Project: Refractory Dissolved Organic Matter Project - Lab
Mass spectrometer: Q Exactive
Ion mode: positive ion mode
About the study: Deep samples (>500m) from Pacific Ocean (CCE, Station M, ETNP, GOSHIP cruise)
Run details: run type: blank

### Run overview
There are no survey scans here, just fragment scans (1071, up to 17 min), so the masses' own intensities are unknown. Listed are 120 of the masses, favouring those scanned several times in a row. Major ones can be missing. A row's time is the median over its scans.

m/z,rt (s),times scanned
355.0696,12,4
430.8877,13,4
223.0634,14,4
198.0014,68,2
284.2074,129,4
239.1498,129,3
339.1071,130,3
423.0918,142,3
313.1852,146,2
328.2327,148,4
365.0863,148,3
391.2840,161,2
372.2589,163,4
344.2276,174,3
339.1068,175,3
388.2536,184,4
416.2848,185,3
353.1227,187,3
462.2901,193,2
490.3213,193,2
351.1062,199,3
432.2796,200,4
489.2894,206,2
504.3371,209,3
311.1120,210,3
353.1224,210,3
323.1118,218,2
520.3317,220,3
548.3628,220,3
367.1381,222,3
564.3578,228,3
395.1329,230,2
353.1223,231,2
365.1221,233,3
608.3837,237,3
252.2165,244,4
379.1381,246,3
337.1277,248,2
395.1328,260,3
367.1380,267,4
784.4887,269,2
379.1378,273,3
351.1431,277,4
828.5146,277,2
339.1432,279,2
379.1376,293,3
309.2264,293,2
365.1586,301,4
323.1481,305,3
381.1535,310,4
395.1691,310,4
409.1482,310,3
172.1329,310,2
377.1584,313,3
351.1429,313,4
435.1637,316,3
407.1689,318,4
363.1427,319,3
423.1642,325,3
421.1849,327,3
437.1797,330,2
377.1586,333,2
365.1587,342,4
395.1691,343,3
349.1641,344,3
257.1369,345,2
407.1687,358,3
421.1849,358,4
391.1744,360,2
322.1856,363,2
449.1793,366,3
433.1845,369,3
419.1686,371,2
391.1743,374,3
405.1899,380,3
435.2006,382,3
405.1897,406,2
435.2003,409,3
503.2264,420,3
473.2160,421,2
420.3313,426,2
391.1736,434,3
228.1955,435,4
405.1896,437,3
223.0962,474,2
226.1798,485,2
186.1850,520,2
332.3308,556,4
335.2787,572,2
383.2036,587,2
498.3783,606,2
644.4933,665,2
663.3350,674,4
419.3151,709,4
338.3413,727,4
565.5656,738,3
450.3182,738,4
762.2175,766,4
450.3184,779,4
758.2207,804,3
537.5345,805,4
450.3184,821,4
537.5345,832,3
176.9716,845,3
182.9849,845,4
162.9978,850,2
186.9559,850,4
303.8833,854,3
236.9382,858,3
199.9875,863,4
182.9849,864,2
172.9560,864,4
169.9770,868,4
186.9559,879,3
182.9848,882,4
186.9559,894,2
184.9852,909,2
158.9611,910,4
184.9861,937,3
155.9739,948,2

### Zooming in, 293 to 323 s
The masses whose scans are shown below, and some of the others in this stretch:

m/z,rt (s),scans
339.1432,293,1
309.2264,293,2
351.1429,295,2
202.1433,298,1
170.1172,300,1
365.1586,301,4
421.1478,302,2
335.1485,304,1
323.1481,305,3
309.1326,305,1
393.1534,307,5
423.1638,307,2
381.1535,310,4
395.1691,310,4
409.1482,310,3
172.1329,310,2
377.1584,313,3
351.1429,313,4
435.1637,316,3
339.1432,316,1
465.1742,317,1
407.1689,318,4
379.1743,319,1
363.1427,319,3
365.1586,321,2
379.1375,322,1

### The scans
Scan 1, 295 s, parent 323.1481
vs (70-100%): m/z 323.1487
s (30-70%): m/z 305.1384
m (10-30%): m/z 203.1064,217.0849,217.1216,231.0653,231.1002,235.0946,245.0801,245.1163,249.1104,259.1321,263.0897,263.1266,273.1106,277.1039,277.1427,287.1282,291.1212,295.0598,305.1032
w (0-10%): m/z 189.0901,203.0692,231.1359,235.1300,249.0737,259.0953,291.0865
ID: C17H23O6+; most likely C17H22O6 as [M+H]+. No structure assigned.
Peak formulas, by exact mass:
- m/z 189.0901 C12H13O2+
- m/z 203.0692 C12H11O3+
- m/z 203.1064 C13H15O2+
- m/z 217.0849 C13H13O3+
- m/z 217.1216 C14H17O2+
- m/z 231.1002 C14H15O3+ (loss of C3H8O3)
- m/z 235.0946 C13H15O4+ (loss of C4H8O2)
- m/z 245.0801 C14H13O4+
- m/z 245.1163 C15H17O3+ (loss of C2H6O3)
- m/z 249.0737 C13H13O5+ (loss of C4H10O)
- m/z 249.1104 C14H17O4+ (loss of C3H6O2)
- m/z 259.0953 C15H15O4+
- m/z 259.1321 C16H19O3+ (loss of CH2O2 + H2O)
- m/z 263.0897 C14H15O5+ (loss of C3H8O)
- m/z 263.1266 C15H19O4+ (loss of C2H4O2)
- m/z 273.1106 C16H17O4+
- m/z 277.1427 C16H21O4+ (loss of CH2O2)
- m/z 291.1212 C16H19O5+ (loss of CH4O)
- m/z 323.1487 C17H23O6+ precursor

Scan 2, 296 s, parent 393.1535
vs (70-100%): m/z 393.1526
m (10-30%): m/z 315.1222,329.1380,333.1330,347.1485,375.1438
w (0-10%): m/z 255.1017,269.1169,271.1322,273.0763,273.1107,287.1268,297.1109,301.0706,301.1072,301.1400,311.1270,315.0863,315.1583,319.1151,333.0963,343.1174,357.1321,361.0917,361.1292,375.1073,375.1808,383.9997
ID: C20H25O8+; most likely C20H24O8 as [M+H]+. No structure assigned.

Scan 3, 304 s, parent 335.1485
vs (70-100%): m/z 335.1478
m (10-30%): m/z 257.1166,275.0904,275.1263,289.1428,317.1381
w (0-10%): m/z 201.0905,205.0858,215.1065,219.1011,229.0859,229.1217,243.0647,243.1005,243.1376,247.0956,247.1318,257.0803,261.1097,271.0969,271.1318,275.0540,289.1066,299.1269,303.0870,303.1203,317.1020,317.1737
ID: C18H23O6+; most likely C18H22O6 as [M+H]+. No structure assigned.
Peak formulas, by exact mass:
- m/z 201.0905 C13H13O2+
- m/z 205.0858 C12H13O3+
- m/z 215.1065 C14H15O2+
- m/z 219.1011 C13H15O3+
- m/z 229.0859 C14H13O3+
- m/z 229.1217 C15H17O2+
- m/z 243.1005 C15H15O3+ (loss of C3H8O3)
- m/z 243.1376 C16H19O2+ (loss of C2H4O4)
- m/z 247.0956 C14H15O4+ (loss of C4H8O2)
- m/z 247.1318 C15H19O3+ (loss of C3H4O3)
- m/z 257.0803 C15H13O4+
- m/z 257.1166 C16H17O3+ (loss of C2H6O3)
- m/z 271.1318 C17H19O3+ (loss of CH2O2 + H2O)
- m/z 275.0904 C15H15O5+ (loss of C3H8O)
- m/z 275.1263 C16H19O4+ (loss of C2H4O2)
- m/z 289.1066 C16H17O5+ (loss of C2H6O)
- m/z 289.1428 C17H21O4+ (loss of CH2O2)
- m/z 299.1269 C18H19O4+ (loss of 2 H2O)
- m/z 335.1478 C18H23O6+ precursor

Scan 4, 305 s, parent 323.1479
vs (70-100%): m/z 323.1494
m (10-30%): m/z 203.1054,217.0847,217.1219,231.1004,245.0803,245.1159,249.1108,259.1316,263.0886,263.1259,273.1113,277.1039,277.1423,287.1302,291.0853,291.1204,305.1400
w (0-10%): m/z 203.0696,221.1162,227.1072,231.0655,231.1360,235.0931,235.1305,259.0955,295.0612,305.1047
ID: C17H23O6+; most likely C17H22O6 as [M+H]+. No structure assigned.
Peak formulas, by exact mass:
- m/z 203.0696 C12H11O3+
- m/z 203.1054 C13H15O2+
- m/z 217.0847 C13H13O3+
- m/z 217.1219 C14H17O2+
- m/z 221.1162 C13H17O3+
- m/z 231.1004 C14H15O3+ (loss of C3H8O3)
- m/z 231.1360 C15H19O2+ (loss of C2H4O4)
- m/z 245.0803 C14H13O4+
- m/z 245.1159 C15H17O3+ (loss of C2H6O3)
- m/z 249.1108 C14H17O4+ (loss of C3H6O2)
- m/z 259.0955 C15H15O4+
- m/z 259.1316 C16H19O3+ (loss of CH2O2 + H2O)
- m/z 263.1259 C15H19O4+ (loss of C2H4O2)
- m/z 273.1113 C16H17O4+
- m/z 277.1423 C16H21O4+ (loss of CH2O2)
- m/z 323.1494 C17H23O6+ precursor

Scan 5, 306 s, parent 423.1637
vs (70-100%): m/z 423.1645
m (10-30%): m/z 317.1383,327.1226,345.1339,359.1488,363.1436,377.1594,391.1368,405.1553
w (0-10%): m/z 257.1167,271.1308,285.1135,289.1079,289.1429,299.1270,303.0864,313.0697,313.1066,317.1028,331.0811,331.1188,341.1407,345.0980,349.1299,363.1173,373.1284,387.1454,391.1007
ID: Tentative composition C21H27O9+.

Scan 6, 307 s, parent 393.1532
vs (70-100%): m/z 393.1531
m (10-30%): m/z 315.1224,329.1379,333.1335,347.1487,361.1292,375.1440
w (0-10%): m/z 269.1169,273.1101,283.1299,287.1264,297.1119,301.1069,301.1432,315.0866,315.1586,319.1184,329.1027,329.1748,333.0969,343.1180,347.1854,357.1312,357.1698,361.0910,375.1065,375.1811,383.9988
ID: Tentative composition C20H25O8+.

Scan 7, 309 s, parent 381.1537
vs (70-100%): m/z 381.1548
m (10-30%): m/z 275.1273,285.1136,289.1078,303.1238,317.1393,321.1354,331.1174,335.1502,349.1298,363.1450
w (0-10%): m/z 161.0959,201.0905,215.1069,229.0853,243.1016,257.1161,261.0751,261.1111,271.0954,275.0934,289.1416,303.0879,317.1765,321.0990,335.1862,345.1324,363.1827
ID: Tentative composition C19H25O8+. A better scan would help confirm this.

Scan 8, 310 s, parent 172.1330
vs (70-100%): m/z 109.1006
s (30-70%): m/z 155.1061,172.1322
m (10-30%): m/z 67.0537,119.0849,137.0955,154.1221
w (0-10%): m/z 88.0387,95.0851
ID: Composition C9H18NO2+; not identified further.
Peak formulas, by exact mass:
- m/z 67.0537 C5H7+
- m/z 88.0387 C3H6NO2+ (loss of C6H12)
- m/z 95.0851 C7H11+ (loss of C2H7NO2)
- m/z 109.1006 C8H13+ (loss of CH5NO2)
- m/z 119.0849 C9H11+ (loss of 2 H2O + NH3)
- m/z 137.0955 C9H13O+ (loss of H2O + NH3)
- m/z 154.1221 C9H16NO+ (loss of H2O)
- m/z 155.1061 C9H15O2+ (loss of NH3)
- m/z 172.1322 C9H18NO2+ precursor

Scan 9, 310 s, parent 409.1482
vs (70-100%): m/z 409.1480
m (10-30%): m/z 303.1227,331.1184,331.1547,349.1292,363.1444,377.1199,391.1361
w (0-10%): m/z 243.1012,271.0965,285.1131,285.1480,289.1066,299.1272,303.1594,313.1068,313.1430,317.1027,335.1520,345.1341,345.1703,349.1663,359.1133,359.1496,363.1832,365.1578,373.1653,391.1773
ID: Composition C20H25O9+; not identified further. A better scan would help confirm this.

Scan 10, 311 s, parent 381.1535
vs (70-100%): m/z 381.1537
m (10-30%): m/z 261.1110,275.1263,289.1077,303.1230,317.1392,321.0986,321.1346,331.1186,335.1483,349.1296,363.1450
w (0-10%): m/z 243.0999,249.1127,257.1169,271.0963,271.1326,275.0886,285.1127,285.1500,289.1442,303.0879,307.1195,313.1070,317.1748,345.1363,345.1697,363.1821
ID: C19H25O8+; most likely C19H24O8 as [M+H]+. No structure assigned.

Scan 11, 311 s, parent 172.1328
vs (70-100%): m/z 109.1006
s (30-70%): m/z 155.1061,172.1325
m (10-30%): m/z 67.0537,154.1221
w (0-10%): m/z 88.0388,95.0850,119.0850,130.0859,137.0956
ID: Composition C9H18NO2+; not identified further.
Peak formulas, by exact mass:
- m/z 67.0537 C5H7+
- m/z 95.0850 C7H11+ (loss of C2H7NO2)
- m/z 109.1006 C8H13+ (loss of CH5NO2)
- m/z 119.0850 C9H11+ (loss of 2 H2O + NH3)
- m/z 137.0956 C9H13O+ (loss of H2O + NH3)
- m/z 154.1221 C9H16NO+ (loss of H2O)
- m/z 155.1061 C9H15O2+ (loss of NH3)
- m/z 172.1325 C9H18NO2+ precursor

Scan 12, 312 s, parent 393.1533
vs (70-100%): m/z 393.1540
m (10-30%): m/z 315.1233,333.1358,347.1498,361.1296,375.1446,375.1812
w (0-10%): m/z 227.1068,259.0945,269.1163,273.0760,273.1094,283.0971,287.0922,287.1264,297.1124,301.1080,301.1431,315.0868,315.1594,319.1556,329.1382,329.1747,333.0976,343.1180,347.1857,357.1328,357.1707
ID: Tentative composition C20H25O8+.

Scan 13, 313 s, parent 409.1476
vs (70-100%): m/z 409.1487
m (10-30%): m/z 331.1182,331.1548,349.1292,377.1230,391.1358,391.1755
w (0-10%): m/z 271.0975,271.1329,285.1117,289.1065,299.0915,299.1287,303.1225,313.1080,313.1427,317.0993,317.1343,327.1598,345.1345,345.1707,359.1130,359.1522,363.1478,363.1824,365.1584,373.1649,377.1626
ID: Composition C20H25O9+; not identified further. A better scan would help confirm this.

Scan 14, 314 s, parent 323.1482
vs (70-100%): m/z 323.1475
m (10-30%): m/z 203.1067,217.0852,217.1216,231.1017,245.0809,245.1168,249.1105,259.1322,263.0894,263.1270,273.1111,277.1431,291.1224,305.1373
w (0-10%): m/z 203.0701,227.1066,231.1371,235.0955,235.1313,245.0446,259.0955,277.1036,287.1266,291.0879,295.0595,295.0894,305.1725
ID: C17H23O6+; most likely C17H22O6 as [M+H]+. No structure assigned.
Peak formulas, by exact mass:
- m/z 203.0701 C12H11O3+
- m/z 203.1067 C13H15O2+
- m/z 217.0852 C13H13O3+
- m/z 217.1216 C14H17O2+
- m/z 227.1066 C15H15O2+
- m/z 231.1371 C15H19O2+ (loss of C2H4O4)
- m/z 235.0955 C13H15O4+ (loss of C4H8O2)
- m/z 235.1313 C14H19O3+ (loss of C3H4O3)
- m/z 245.1168 C15H17O3+ (loss of C2H6O3)
- m/z 249.1105 C14H17O4+ (loss of C3H6O2)
- m/z 259.0955 C15H15O4+
- m/z 259.1322 C16H19O3+ (loss of CH2O2 + H2O)
- m/z 263.0894 C14H15O5+ (loss of C3H8O)
- m/z 263.1270 C15H19O4+ (loss of C2H4O2)
- m/z 273.1111 C16H17O4+
- m/z 277.1431 C16H21O4+ (loss of CH2O2)
- m/z 287.1266 C17H19O4+ (loss of 2 H2O)
- m/z 291.1224 C16H19O5+ (loss of CH4O)
- m/z 305.1373 C17H21O5+ (loss of H2O)
- m/z 323.1475 C17H23O6+ precursor

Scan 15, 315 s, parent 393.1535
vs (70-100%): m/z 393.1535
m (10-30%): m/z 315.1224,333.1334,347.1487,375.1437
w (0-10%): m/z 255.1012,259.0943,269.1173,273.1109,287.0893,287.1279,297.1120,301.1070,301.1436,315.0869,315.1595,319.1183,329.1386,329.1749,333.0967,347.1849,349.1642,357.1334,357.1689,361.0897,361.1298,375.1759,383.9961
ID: Composition C20H25O8+; not identified further.

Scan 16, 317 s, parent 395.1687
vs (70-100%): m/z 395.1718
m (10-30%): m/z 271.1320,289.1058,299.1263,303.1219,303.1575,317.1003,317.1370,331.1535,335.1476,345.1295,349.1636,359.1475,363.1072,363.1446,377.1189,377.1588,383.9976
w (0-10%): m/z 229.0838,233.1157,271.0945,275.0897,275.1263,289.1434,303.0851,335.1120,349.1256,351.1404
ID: Mass differences fit 2 H2O to 359.1475, CH2O2 to 349.1636, C2H6O to 349.1256, C2H4O2 to 335.1476.

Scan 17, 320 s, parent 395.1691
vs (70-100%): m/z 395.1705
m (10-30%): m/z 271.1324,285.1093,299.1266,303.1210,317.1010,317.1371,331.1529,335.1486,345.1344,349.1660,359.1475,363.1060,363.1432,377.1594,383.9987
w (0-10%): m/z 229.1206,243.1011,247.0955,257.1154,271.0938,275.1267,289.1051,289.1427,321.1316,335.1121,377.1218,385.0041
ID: C20H27O8+; most likely C20H26O8 as [M+H]+. No structure assigned.
Peak formulas, by exact mass:
- m/z 229.1206 C15H17O2+
- m/z 243.1011 C15H15O3+
- m/z 247.0955 C14H15O4+
- m/z 257.1154 C16H17O3+
- m/z 271.1324 C17H19O3+
- m/z 275.1267 C16H19O4+
- m/z 289.1051 C16H17O5+
- m/z 289.1427 C17H21O4+
- m/z 299.1266 C18H19O4+
- m/z 303.1210 C17H19O5+ (loss of C3H8O3)
- m/z 317.1010 C17H17O6+
- m/z 317.1371 C18H21O5+ (loss of C2H6O3)
- m/z 321.1316 C17H21O6+ (loss of C3H6O2)
- m/z 331.1529 C19H23O5+ (loss of CH2O2 + H2O)
- m/z 335.1121 C17H19O7+ (loss of C3H8O)
- m/z 359.1475 C20H23O6+ (loss of 2 H2O)
- m/z 363.1432 C19H23O7+ (loss of CH4O)
- m/z 395.1705 C20H27O8+ precursor

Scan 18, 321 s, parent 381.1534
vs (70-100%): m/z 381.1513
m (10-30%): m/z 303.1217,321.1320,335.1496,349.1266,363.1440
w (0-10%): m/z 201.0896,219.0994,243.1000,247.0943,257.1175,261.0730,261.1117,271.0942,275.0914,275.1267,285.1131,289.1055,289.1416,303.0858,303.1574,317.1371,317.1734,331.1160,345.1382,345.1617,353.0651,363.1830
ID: Composition C19H25O8+; not identified further.
Peak formulas, by exact mass:
- m/z 201.0896 C13H13O2+
- m/z 243.1000 C15H15O3+
- m/z 261.1117 C15H17O4+
- m/z 275.1267 C16H19O4+
- m/z 289.1055 C16H17O5+ (loss of C3H8O3)
- m/z 289.1416 C17H21O4+ (loss of C2H4O4)
- m/z 303.0858 C16H15O6+
- m/z 303.1217 C17H19O5+ (loss of C2H6O3)
- m/z 303.1574 C18H23O4+ (loss of CH2O4)
- m/z 317.1371 C18H21O5+ (loss of CH2O2 + H2O)
- m/z 321.1320 C17H21O6+ (loss of C2H4O2)
- m/z 331.1160 C18H19O6+
- m/z 349.1266 C18H21O7+ (loss of CH4O)
- m/z 381.1513 C19H25O8+ precursor

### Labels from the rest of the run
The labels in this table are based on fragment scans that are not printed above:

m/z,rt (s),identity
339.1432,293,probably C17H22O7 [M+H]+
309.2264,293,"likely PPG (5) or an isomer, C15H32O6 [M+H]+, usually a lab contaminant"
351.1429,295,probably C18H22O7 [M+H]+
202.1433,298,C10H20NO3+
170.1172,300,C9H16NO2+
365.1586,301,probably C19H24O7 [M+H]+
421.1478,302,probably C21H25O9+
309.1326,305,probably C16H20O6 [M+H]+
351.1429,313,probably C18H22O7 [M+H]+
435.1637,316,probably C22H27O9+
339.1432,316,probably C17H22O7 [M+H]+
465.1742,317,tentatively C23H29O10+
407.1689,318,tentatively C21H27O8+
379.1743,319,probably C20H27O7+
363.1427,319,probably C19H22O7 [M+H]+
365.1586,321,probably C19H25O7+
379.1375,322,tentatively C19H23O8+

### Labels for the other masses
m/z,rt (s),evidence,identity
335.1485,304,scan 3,probably C18H22O6 [M+H]+
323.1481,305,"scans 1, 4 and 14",probably C17H22O6 [M+H]+
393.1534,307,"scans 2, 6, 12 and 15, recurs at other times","probably C20H24O8 [M+H]+ (perhaps background, or a peak's tail)"
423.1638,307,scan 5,tentatively C21H27O9+
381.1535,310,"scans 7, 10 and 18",probably C19H24O8 [M+H]+
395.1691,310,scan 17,probably C20H26O8 [M+H]+
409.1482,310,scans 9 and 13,probably C20H25O9+
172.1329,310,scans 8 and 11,C9H18NO2+
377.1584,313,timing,probably [M+H-H2O]+ of the molecule that gives 395.1691 (C20H26O8)

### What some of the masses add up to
- At 310 s, 2 masses probably come from one molecule, C20H26O8: 395.1691 [M+H]+ and 377.1584 [M+H-H2O]+.